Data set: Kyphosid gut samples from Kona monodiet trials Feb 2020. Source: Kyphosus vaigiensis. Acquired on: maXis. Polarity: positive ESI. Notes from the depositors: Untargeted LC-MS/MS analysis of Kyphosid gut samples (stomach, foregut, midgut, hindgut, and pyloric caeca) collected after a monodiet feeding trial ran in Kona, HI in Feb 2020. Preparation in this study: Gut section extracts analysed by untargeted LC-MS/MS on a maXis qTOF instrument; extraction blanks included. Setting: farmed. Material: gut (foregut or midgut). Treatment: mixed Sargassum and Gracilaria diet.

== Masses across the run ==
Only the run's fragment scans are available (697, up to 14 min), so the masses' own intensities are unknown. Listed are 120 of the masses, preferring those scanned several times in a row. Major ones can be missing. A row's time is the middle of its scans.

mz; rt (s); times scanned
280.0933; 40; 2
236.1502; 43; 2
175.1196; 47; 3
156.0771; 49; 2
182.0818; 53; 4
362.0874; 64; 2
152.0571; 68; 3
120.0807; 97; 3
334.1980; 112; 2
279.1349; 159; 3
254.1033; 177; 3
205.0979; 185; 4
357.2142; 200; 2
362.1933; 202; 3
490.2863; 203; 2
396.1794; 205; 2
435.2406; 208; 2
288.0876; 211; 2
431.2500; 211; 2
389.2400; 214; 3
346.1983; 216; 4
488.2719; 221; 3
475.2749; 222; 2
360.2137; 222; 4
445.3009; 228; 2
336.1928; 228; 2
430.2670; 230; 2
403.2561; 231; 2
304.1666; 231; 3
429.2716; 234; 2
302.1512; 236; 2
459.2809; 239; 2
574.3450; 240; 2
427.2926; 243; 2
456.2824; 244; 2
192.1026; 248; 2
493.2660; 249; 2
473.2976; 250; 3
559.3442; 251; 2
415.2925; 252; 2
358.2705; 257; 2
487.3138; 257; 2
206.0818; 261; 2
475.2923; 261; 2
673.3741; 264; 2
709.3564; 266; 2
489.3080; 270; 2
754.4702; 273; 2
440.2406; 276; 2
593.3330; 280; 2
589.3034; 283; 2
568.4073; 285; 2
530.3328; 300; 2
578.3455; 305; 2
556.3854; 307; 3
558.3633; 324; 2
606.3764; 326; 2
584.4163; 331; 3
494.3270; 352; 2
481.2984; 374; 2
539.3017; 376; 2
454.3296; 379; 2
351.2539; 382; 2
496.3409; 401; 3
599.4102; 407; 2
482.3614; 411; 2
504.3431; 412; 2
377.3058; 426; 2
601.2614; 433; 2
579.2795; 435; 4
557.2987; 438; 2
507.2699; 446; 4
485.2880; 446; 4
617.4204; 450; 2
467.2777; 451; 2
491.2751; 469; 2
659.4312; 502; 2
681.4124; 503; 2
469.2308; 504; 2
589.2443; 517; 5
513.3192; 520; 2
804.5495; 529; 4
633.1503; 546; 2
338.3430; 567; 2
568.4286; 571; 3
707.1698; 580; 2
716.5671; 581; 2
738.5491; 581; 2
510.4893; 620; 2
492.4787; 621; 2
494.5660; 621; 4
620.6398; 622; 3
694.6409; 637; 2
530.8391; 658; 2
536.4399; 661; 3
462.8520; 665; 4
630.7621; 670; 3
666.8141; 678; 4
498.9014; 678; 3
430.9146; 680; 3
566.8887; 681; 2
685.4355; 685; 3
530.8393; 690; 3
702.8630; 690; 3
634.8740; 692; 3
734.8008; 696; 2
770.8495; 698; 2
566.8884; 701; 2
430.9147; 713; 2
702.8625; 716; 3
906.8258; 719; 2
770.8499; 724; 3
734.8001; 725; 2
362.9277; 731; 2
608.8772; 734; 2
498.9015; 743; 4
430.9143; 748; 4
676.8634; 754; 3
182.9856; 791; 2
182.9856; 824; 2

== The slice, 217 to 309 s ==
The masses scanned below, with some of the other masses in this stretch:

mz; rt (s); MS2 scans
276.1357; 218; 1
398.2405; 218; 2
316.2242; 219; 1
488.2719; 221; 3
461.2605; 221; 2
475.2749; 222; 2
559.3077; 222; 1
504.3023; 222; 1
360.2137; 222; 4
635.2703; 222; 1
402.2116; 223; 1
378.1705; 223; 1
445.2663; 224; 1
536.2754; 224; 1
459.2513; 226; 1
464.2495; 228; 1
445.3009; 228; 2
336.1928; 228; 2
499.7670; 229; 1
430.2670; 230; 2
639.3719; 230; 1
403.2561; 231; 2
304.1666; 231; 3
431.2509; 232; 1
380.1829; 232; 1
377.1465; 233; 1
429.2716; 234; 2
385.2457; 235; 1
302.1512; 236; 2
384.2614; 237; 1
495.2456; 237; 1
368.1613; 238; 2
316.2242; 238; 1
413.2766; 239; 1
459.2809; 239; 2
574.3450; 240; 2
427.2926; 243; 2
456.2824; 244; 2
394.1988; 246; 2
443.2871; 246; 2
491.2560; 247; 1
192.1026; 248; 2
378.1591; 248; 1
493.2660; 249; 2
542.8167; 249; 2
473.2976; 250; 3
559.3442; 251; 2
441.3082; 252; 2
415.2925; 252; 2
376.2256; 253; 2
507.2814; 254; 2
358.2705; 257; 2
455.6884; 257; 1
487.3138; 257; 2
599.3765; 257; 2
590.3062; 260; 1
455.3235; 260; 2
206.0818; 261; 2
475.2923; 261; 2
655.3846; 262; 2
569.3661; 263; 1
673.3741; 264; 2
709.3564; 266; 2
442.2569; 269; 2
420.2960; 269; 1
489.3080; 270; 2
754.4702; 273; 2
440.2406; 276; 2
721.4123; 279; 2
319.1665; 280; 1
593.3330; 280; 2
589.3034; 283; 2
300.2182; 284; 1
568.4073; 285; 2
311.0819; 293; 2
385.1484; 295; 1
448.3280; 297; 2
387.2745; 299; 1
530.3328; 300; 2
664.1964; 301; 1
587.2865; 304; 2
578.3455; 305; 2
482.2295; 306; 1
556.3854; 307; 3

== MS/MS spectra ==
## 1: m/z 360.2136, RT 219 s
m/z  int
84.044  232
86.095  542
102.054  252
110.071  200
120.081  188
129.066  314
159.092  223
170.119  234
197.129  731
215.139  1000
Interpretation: C16H30N3O6+; most likely C16H29N3O6 as [M+H]+. No structure assigned. Confidence 0.96.
Candidates for C16H29N3O6 [M+H]+, with the chance of each:
- Glu-Ile-Val, CCC(C)C(NC(=O)C(N)CCC(=O)O)C(=O)NC(C(=O)O)C(C)C 0.12
- Glu-Leu-Val, CC(C)CC(NC(=O)C(N)CCC(=O)O)C(=O)NC(C(=O)O)C(C)C 0.08
- other 0.80
Peak formulas, by exact mass:
- 84.044 C4H6NO+
- 86.095 C5H12N+
- 102.054 C4H8NO2+
- 110.071 C5H8N3+
- 120.081 C8H10N+
- 129.066 C5H9N2O2+
- 159.092 C10H11N2+
- 215.139 C10H19N2O3+

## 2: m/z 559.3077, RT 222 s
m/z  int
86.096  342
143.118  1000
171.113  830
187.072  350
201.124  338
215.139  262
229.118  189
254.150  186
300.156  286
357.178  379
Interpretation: C24H43N6O9+; most likely C24H42N6O9 as [M+H]+. No structure assigned. Confidence 0.89.
Peak formulas, by exact mass:
- 86.096 C5H12N+
- 143.118 C7H15N2O+
- 171.113 C8H15N2O2+
- 201.124 C9H17N2O3+
- 215.139 C10H19N2O3+
- 229.118 C10H17N2O4+
- 254.150 C12H20N3O3+
- 357.178 C17H27NO7+•

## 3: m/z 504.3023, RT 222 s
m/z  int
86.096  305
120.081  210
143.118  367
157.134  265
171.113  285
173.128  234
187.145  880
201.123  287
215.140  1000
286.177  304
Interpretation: By mass alone: 157.134 C8H17N2O+, 120.081 C8H10N+, 86.096 C5H12N+.

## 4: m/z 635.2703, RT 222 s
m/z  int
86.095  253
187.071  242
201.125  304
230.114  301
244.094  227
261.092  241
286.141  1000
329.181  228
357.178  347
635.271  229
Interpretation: Unassigned.

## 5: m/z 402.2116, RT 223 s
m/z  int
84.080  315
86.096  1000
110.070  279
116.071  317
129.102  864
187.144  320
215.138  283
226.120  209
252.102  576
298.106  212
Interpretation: By mass alone: 116.071 C5H10NO2+, 110.070 C5H8N3+, 86.096 C5H12N+.

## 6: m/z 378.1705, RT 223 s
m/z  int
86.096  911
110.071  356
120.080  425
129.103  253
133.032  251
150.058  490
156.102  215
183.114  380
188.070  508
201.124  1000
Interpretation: Tentative composition C15H28N3O6S+. Confidence 0.54.
Candidates for C15H27N3O6S [M+H]+, with the chance of each:
- Leu-Asp-Met, CSCCC(NC(=O)C(CC(=O)O)NC(=O)C(N)CC(C)C)C(=O)O 0.16
- Asp-Ile-Met, CCC(C)C(NC(=O)C(N)CC(=O)O)C(=O)NC(CCSC)C(=O)O 0.10
- Val-Glu-Met, CSCCC(NC(=O)C(CCC(=O)O)NC(=O)C(N)C(C)C)C(=O)O 0.06
- Asp-Leu-Met, CSCCC(NC(=O)C(CC(C)C)NC(=O)C(N)CC(=O)O)C(=O)O 0.05
- Ile-Asp-Met, CCC(C)C(N)C(=O)NC(CC(=O)O)C(=O)NC(CCSC)C(=O)O 0.04
- other 0.59
Peak formulas, by exact mass:
- 86.096 C5H12N+
- 110.071 C5H8N3+
- 120.080 C8H10N+
- 129.103 C6H13N2O+
- 133.032 C5H9O2S+
- 150.058 C5H12NO2S+
- 156.102 C8H14NO2+
- 188.070 C11H10NO2+
- 201.124 C9H17N2O3+

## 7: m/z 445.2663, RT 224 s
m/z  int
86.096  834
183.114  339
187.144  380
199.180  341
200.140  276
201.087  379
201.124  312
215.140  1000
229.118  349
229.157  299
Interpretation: Tentative composition C20H37N4O7+. Confidence 0.56.
Peak formulas, by exact mass:
- 86.096 C5H12N+
- 187.144 C9H19N2O2+
- 199.180 C11H23N2O+
- 200.140 C9H18N3O2+
- 201.087 C8H13N2O4+
- 201.124 C9H17N2O3+
- 229.118 C10H17N2O4+
- 229.157 C14H19N3+•

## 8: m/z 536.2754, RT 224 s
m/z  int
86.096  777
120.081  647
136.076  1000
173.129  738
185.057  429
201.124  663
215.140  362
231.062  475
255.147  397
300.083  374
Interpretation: By mass alone: 136.076 C8H10NO+, 120.081 C8H10N+, 86.096 C5H12N+.

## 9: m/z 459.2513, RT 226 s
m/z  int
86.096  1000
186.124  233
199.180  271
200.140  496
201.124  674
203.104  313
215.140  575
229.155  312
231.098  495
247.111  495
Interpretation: By mass alone: 86.096 C5H12N+.

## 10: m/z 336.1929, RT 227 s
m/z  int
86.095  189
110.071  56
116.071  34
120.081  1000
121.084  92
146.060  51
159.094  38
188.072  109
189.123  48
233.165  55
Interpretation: C17H26N3O4+; most likely C17H25N3O4 as [M+H]+. No structure assigned. Confidence 0.96.
Candidates for C17H25N3O4 [M+H]+, with the chance of each:
- Phe-Leu-Gly, CC(C)CC(NC(=O)C(N)Cc1ccccc1)C(=O)NCC(=O)O 0.11
- Phe-Ile-Gly, CCC(C)C(NC(=O)C(N)Cc1ccccc1)C(=O)NCC(=O)O 0.10
- other 0.79
Peak formulas, by exact mass:
- 110.071 C5H8N3+
- 120.081 C8H10N+
- 146.060 C9H8NO+
- 189.123 C8H17N2O3+
- 233.165 C14H21N2O+

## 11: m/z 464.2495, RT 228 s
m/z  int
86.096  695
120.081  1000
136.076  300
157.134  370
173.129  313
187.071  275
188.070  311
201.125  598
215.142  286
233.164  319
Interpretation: C20H35N5NaO6+; most likely C20H35N5O6 as [M+Na]+. No structure assigned. Another ion of the same compound would help confirm this. Confidence 0.81.
Peak formulas, by exact mass:
- 86.096 C5H12N+
- 120.081 C8H10N+
- 136.076 C8H10NO+
- 157.134 C8H17N2O+
- 173.129 C8H17N2O2+
- 187.071 C7H11N2O4+
- 188.070 C11H10NO2+
- 201.125 C12H18NaO+
- 233.164 C14H21N2O+

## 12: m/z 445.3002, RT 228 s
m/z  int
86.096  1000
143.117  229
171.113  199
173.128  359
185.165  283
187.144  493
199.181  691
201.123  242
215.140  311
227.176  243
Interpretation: C21H41N4O6+; most likely C21H40N4O6 as [M+H]+. No structure assigned. Confidence 0.90.
Peak formulas, by exact mass:
- 86.096 C5H12N+
- 143.117 C7H15N2O+
- 171.113 C8H15N2O2+
- 173.128 C8H17N2O2+
- 185.165 C10H21N2O+
- 187.144 C9H19N2O2+
- 199.181 C11H23N2O+
- 201.123 C9H17N2O3+
- 227.176 C12H23N2O2+

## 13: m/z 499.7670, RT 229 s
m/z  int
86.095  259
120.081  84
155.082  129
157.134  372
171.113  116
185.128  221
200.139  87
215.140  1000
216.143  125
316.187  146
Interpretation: By mass alone: 157.134 C8H17N2O+, 120.081 C8H10N+.

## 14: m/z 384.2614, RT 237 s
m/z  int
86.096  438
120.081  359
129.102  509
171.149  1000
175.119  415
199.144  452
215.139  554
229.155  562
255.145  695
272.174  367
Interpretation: By mass alone: 171.149 C9H19N2O+, 120.081 C8H10N+, 86.096 C5H12N+. Ranked ion formulas (unconfirmed): C18H34N5O4+ 0.25.

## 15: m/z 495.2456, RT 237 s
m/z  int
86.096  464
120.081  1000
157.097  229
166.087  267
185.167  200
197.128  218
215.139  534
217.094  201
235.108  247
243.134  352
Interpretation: Tentative composition C23H35N4O8+. This spectrum alone may not be enough to confirm it. Confidence 0.64.
Peak formulas, by exact mass:
- 86.096 C5H12N+
- 120.081 C8H10N+
- 157.097 C7H13N2O2+
- 197.128 C10H17N2O2+
- 215.139 C10H19N2O3+
- 217.094 C7H13N4O4+
- 235.108 C12H15N2O3+
- 243.134 C11H19N2O4+

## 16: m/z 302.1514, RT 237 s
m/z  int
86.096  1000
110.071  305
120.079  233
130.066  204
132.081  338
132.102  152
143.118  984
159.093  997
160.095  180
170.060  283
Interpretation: Likely trp-pro, NC(Cc1c[nH]c2ccccc12)C(=O)N1CCCC1C(=O)O or a close isomer (C16H19N3O3, [M+H]+). Confidence 0.76.
Peak formulas, by exact mass:
- 86.096 C5H12N+
- 110.071 C5H8N3+
- 130.066 C9H8N+
- 132.081 C9H10N+
- 132.102 C6H14NO2+
- 143.118 C7H15N2O+
- 170.060 C11H8NO+

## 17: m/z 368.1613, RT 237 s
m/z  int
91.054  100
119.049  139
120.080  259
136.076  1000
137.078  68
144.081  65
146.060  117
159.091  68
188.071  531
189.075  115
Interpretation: Likely YW dipeptide, NC(Cc1ccc(O)cc1)C(=O)NC(Cc1c[nH]c2ccccc12)C(=O)O or a close isomer (C20H21N3O4, [M+H]+). Confidence 0.72.
Peak formulas, by exact mass:
- 91.054 C7H7+
- 119.049 C8H7O+
- 120.080 C8H10N+
- 136.076 C8H10NO+
- 144.081 C10H10N+
- 146.060 C9H8NO+
- 159.091 C10H11N2+
- 188.071 C11H10NO2+

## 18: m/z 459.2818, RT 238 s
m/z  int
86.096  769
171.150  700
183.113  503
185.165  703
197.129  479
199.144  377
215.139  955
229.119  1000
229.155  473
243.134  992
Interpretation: C21H39N4O7+; most likely C21H38N4O7 as [M+H]+. No structure assigned. Confidence 0.74.
Candidates for C21H38N4O7 [M+H]+, with the chance of each:
- CC(C)CC(NC(=O)C(CCC(=O)O)NC(=O)C(NC(=O)C(N)C(C)C)C(C)C)C(=O)O (in silico) 0.08
- CCC(C)C(NC(=O)C(CCC(=O)O)NC(=O)C(NC(=O)C(N)C(C)C)C(C)C)C(=O)O (in silico) 0.03
- other 0.89
Peak formulas, by exact mass:
- 86.096 C5H12N+
- 183.113 C9H15N2O2+
- 185.165 C10H21N2O+
- 197.129 C10H17N2O2+
- 199.144 C10H19N2O2+
- 215.139 C10H19N2O3+
- 229.119 C10H17N2O4+
- 229.155 C11H21N2O3+
- 243.134 C11H19N2O4+

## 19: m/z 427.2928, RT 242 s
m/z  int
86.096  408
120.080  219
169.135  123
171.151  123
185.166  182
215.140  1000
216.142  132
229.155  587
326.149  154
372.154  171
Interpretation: C21H39N4O5+; most likely C21H38N4O5 as [M+H]+. No structure assigned. Confidence 0.89.
Candidates for C21H38N4O5 [M+H]+, with the chance of each:
- CC(C)CC(NC(=O)C(N)C(C)C)C(=O)N1CCCC1C(=O)NC(C(=O)O)C(C)C 0.07
- CCC(C)C(NC(=O)C(N)C(C)C)C(=O)N1CCCC1C(=O)NC(C(=O)O)C(C)C (in silico) 0.03
- CC(C)CC(N)C(=O)NC(C(=O)N1CCCC1C(=O)NC(C(=O)O)C(C)C)C(C)C (in silico) 0.03
- other 0.87
Peak formulas, by exact mass:
- 86.096 C5H12N+
- 120.080 C8H10N+
- 215.140 C10H19N2O3+
- 229.155 C11H21N2O3+

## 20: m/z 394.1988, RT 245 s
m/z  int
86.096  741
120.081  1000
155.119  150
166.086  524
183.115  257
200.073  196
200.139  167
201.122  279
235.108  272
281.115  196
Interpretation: C19H28N3O6+; most likely C19H27N3O6 as [M+H]+. No structure assigned. Confidence 0.99.
Peak formulas, by exact mass:
- 86.096 C5H12N+
- 120.081 C8H10N+
- 166.086 C9H12NO2+
- 200.139 C9H18N3O2+
- 201.122 C9H17N2O3+
- 235.108 C12H15N2O3+
- 281.115 C16H15N3O2+•

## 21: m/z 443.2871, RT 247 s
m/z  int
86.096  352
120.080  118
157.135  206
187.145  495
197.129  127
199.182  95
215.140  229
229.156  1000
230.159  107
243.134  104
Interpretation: Ion formula C21H39N4O6+; adduct and structure open. A better scan would help confirm this.

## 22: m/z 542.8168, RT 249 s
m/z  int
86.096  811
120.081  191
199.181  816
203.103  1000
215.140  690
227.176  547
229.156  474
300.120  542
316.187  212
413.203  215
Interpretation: By mass alone: 120.081 C8H10N+, 86.096 C5H12N+.

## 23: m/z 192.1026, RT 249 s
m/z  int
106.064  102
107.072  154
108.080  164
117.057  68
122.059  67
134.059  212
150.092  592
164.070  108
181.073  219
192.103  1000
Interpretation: Ion formula C11H14NO2+; adduct and structure open. A better scan would help confirm this. Confidence 0.98.
Peak formulas, by exact mass:
- 106.064 C7H8N+ loss of C4H6O2
- 107.072 C7H9N+•
- 108.080 C7H10N+ loss of C4H4O2
- 117.057 C8H7N+•
- 134.059 C8H8NO+ loss of C3H6O
- 150.092 C9H12NO+ loss of C2H2O
- 164.070 C9H10NO2+ loss of C2H4
- 192.103 C11H14NO2+ precursor

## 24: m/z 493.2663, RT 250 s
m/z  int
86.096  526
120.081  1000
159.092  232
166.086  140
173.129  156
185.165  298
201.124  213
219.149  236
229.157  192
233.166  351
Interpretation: C24H37N4O7+; most likely C24H36N4O7 as [M+H]+. No structure assigned. Confidence 0.85.
Peak formulas, by exact mass:
- 86.096 C5H12N+
- 120.081 C8H10N+
- 159.092 C10H11N2+
- 166.086 C9H12NO2+
- 173.129 C8H17N2O2+
- 185.165 C10H21N2O+
- 201.124 C9H17N2O3+
- 219.149 C13H19N2O+
- 229.157 C14H19N3+•
- 233.166 C14H21N2O+

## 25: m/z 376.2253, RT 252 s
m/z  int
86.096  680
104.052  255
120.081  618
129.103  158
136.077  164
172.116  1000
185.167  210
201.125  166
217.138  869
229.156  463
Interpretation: Tentative composition C17H34N3O4S+. A better scan would help confirm this. Confidence 0.72.
Peak formulas, by exact mass:
- 86.096 C5H12N+
- 104.052 C4H10NS+
- 120.081 C8H10N+
- 136.077 C8H10NO+
- 172.116 C9H18NS+
- 201.125 C12H15N3+•
- 217.138 C10H21N2OS+

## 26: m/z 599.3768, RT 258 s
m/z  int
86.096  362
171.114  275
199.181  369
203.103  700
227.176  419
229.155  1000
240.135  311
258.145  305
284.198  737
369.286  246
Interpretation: C28H51N6O8+; most likely C28H50N6O8 as [M+H]+. No structure assigned. Confidence 0.81.
Peak formulas, by exact mass:
- 86.096 C5H12N+
- 199.181 C11H23N2O+
- 227.176 C12H23N2O2+
- 229.155 C11H21N2O3+
- 258.145 C11H20N3O4+
- 369.286 C19H37N4O3+

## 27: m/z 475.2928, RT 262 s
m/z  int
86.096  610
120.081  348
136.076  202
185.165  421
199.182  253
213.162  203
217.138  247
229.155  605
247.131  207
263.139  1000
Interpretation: Tentative composition C25H39N4O5+. Confidence 0.68.
Peak formulas, by exact mass:
- 86.096 C5H12N+
- 120.081 C8H10N+
- 136.076 C8H10NO+
- 185.165 C10H21N2O+
- 229.155 C11H21N2O3+
- 247.131 C13H17N3O2+•
- 263.139 C14H19N2O3+

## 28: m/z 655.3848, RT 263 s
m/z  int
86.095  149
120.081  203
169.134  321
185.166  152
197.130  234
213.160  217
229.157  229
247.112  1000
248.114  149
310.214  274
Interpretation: Tentative composition C31H55N6O7S+. Confidence 0.73.
Peak formulas, by exact mass:
- 120.081 C8H10N+
- 169.134 C9H17N2O+
- 213.160 C11H21N2O2+
- 229.157 C14H19N3+•

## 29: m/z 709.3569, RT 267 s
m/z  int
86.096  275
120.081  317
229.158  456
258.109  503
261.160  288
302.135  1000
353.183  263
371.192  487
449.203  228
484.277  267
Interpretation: Tentative composition C36H49N6O9+. Confidence 0.52.
Peak formulas, by exact mass:
- 86.096 C5H12N+
- 120.081 C8H10N+
- 229.158 C16H21O+
- 258.109 C10H16N3O5+
- 261.160 C15H21N2O2+
- 353.183 C16H25N4O5+
- 371.192 C16H27N4O6+
- 449.203 C21H29N4O7+
- 484.277 C22H38N5O7+

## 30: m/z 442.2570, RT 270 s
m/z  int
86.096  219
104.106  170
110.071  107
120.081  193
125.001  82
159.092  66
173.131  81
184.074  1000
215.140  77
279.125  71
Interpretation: Tentatively the lipid LPC 11:0;O (C19H40NO8P, [M+H]+). A better scan would help confirm this. Confidence 0.58.
Peak formulas, by exact mass:
- 86.096 C5H12N+
- 120.081 C8H10N+
- 125.001 C2H6O4P+
- 184.074 C5H15NO4P+

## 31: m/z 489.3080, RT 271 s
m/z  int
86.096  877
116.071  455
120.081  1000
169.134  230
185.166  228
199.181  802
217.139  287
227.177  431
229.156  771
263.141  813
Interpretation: C26H41N4O5+; most likely C26H40N4O5 as [M+H]+. No structure assigned. Confidence 0.85.
Peak formulas, by exact mass:
- 86.096 C5H12N+
- 116.071 C5H10NO2+
- 120.081 C8H10N+
- 169.134 C9H17N2O+
- 185.166 C10H21N2O+
- 199.181 C11H23N2O+
- 229.156 C14H19N3+•
- 263.141 C17H17N3+•

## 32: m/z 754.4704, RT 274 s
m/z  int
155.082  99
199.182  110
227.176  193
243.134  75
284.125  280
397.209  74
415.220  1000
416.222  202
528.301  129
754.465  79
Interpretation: Tentative composition C36H64N7O10+. Confidence 0.69.
Peak formulas, by exact mass:
- 155.082 C7H11N2O2+
- 227.176 C12H23N2O2+
- 397.209 C18H29N4O6+
- 528.301 C24H42N5O8+
- 754.465 C36H64N7O10+ precursor

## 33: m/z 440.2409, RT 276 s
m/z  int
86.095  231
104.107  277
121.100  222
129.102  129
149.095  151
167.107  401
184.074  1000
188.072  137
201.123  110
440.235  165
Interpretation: Tentatively the lipid PC 11:0 (C19H38NO8P, [M+H]+). A better scan would help confirm this. Confidence 0.89.
Peak formulas, by exact mass:
- 86.095 C5H12N+
- 104.107 C5H14NO+
- 121.100 C9H13+
- 149.095 C10H13O+
- 167.107 C10H15O2+
- 184.074 C5H15NO4P+

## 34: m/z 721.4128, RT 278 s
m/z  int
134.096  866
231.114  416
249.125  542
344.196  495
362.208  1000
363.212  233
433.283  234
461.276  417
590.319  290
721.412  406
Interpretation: Tentative composition C35H57N6O10+. Confidence 0.58.
Peak formulas, by exact mass:
- 134.096 C9H12N+
- 249.125 C16H15N3+•
- 344.196 C19H26N3O3+
- 433.283 C28H37N2O2+
- 461.276 C24H37N4O5+
- 590.319 C29H44N5O8+
- 721.412 C35H57N6O10+ precursor

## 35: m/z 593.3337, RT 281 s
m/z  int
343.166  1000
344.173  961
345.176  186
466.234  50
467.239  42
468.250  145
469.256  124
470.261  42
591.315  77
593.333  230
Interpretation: C33H45N4O6+; most likely C33H44N4O6 as [M+H]+. No structure assigned. Confidence 0.88.
Candidates for C33H44N4O6 [M+H]+, with the chance of each:
- CCC1=C(C)C(=O)NC1CC1=NC(=Cc2[nH]c(CC3NC(=O)C(CC)C3C)c(C)c2CCC(=O)O)C(CCC(=O)O)=C1C (in silico) 0.12
- CCC=C(C)C(Cc1[nH]c(C=C2N=C(CC3NC(=O)C(C)=C3CC)C(C)=C2CCC(=O)O)c(CCC(=O)O)c1C)NC=O 0.04
- other 0.84
Peak formulas, by exact mass:
- 343.166 C19H23N2O4+
- 344.173 C19H24N2O4+•
- 466.234 C26H32N3O5+
- 468.250 C26H34N3O5+
- 593.333 C33H45N4O6+ precursor

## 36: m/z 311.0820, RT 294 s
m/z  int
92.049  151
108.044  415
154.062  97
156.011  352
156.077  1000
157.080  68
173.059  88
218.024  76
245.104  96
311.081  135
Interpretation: [M+H]+ of C12H14N4O4S, probably Sulfadimethoxine, COc1cc(NS(=O)(=O)c2ccc(N)cc2)nc(OC)n1. Confidence 0.79.
Candidates for C12H14N4O4S [M+H]+, with the chance of each:
- Sulfadimethoxine, COc1cc(NS(=O)(=O)c2ccc(N)cc2)nc(OC)n1 0.79
- sulphamoprine, COc1cc(OC)nc(NS(=O)(=O)c2ccc(N)cc2)n1 0.09
- Sulfadoxine, COc1ncnc(NS(=O)(=O)c2ccc(N)cc2)c1OC 0.05
- other 0.07
Peak formulas, by exact mass:
- 92.049 C6H6N+ from *c1ccc(N)cc1
- 108.044 C6H6NO+
- 154.062 C6H8N3O2+ from *Nc1cc(OC)nc(OC)n1
- 156.011 C6H6NO2S+ from *S(=O)(=O)c1ccc(N)cc1
- 156.077 C6H10N3O2+ from *Nc1cc(OC)nc(OC)n1
- 245.104 C12H13N4O2+ loss of H2O2S
- 311.081 C12H15N4O4S+ precursor

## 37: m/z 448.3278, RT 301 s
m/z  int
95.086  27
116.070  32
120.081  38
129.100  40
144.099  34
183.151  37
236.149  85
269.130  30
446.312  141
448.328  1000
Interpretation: By mass alone: 120.081 C8H10N+, 116.070 C5H10NO2+. Ranked ion formulas (unconfirmed): C23H46NO7+ 0.43.

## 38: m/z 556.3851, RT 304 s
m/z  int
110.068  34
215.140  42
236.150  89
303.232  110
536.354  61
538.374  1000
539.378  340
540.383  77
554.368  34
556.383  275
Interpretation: Tentative composition C30H54NO8+. Confidence 0.69.
Peak formulas, by exact mass:
- 236.150 C10H22NO5+
- 303.232 C20H31O2+
- 538.374 C30H52NO7+ loss of H2O
- 556.383 C30H54NO8+ precursor

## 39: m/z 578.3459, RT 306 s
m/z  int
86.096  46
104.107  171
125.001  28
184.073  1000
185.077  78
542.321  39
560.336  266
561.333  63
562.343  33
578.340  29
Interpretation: Tentatively the lipid LPC 20:3;O2 (C28H52NO9P, [M+H]+). Confidence 0.55.
Peak formulas, by exact mass:
- 86.096 C5H12N+
- 104.107 C5H14NO+
- 184.073 C5H15NO4P+
- 560.336 C28H51NO8P+ loss of H2O
- 578.340 C28H53NO9P+ precursor

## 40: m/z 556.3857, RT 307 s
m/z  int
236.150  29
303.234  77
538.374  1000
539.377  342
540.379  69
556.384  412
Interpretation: Tentative composition C30H54NO8+. Confidence 0.69.
Peak formulas, by exact mass:
- 538.374 C30H52NO7+ loss of H2O
- 556.384 C30H54NO8+ precursor

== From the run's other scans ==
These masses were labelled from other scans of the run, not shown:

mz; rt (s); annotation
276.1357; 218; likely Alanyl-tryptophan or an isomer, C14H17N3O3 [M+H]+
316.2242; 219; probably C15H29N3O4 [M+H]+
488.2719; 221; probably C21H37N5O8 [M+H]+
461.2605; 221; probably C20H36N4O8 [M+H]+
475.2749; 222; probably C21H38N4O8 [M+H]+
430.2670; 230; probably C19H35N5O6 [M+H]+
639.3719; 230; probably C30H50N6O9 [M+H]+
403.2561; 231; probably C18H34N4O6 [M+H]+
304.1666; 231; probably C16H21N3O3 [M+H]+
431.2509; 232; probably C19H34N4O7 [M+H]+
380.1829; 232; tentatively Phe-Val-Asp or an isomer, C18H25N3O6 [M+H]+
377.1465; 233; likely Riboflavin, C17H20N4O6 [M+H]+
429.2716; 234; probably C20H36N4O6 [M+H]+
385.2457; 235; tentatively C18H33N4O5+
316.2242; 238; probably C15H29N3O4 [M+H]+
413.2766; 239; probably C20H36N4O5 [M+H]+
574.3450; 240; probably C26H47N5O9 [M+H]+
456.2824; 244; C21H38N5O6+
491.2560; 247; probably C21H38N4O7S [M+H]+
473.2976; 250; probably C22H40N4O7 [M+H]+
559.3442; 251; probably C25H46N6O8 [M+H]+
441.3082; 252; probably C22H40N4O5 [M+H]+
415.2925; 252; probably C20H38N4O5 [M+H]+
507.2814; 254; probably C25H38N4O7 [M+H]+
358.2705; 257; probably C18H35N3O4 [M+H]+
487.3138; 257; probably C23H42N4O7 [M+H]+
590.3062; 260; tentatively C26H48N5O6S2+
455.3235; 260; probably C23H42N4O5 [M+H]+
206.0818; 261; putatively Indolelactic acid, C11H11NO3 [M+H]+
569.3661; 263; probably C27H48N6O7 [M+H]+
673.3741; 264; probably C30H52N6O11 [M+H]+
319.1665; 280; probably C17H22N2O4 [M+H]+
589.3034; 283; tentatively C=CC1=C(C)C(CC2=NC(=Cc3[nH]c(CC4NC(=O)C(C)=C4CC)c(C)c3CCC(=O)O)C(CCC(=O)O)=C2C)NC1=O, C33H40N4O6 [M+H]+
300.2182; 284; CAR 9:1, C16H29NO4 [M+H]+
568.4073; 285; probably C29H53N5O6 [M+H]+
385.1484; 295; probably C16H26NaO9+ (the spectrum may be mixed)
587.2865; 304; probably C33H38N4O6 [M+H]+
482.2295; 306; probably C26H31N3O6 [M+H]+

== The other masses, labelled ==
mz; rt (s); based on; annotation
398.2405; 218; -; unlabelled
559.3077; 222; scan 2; probably C24H42N6O9 [M+H]+
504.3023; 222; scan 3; unlabelled
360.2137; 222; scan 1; probably C16H29N3O6 [M+H]+
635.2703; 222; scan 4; unlabelled
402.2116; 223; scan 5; unlabelled
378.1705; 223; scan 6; tentatively C15H28N3O6S+
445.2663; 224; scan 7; tentatively C20H37N4O7+
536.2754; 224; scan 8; unlabelled
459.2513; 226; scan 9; unlabelled
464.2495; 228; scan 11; probably C20H35N5O6 [M+Na]+
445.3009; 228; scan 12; probably C21H40N4O6 [M+H]+
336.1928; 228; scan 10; probably C17H25N3O4 [M+H]+
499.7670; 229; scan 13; unlabelled
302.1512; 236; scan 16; likely trp-pro or an isomer, C16H19N3O3 [M+H]+
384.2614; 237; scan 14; unlabelled
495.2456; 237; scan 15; tentatively C23H35N4O8+
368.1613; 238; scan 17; likely YW dipeptide or an isomer, C20H21N3O4 [M+H]+
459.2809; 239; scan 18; probably C21H38N4O7 [M+H]+
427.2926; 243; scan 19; probably C21H38N4O5 [M+H]+
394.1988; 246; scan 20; probably C19H27N3O6 [M+H]+
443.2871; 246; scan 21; probably C21H39N4O6+
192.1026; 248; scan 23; probably C11H14NO2+
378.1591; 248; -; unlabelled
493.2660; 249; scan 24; probably C24H36N4O7 [M+H]+
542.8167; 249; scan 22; unlabelled
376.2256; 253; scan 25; tentatively C17H34N3O4S+
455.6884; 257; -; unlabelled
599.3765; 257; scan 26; probably C28H50N6O8 [M+H]+
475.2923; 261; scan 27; tentatively C25H39N4O5+
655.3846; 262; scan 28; tentatively C31H55N6O7S+
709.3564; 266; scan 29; tentatively C36H49N6O9+
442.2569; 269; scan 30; tentatively LPC 11:0;O, C19H40NO8P [M+H]+
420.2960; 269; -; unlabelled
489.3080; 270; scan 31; probably C26H40N4O5 [M+H]+
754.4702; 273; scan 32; tentatively C36H64N7O10+
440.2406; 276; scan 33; tentatively PC 11:0, C19H38NO8P [M+H]+
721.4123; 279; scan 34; tentatively C35H57N6O10+
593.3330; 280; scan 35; probably C33H44N4O6 [M+H]+
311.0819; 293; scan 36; likely Sulfadimethoxine, C12H14N4O4S [M+H]+, often an added standard
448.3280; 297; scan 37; unlabelled
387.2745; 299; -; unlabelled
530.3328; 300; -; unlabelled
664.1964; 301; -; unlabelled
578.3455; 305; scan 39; tentatively LPC 20:3;O2, C28H52NO9P [M+H]+
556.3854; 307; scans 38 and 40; tentatively C30H54NO8+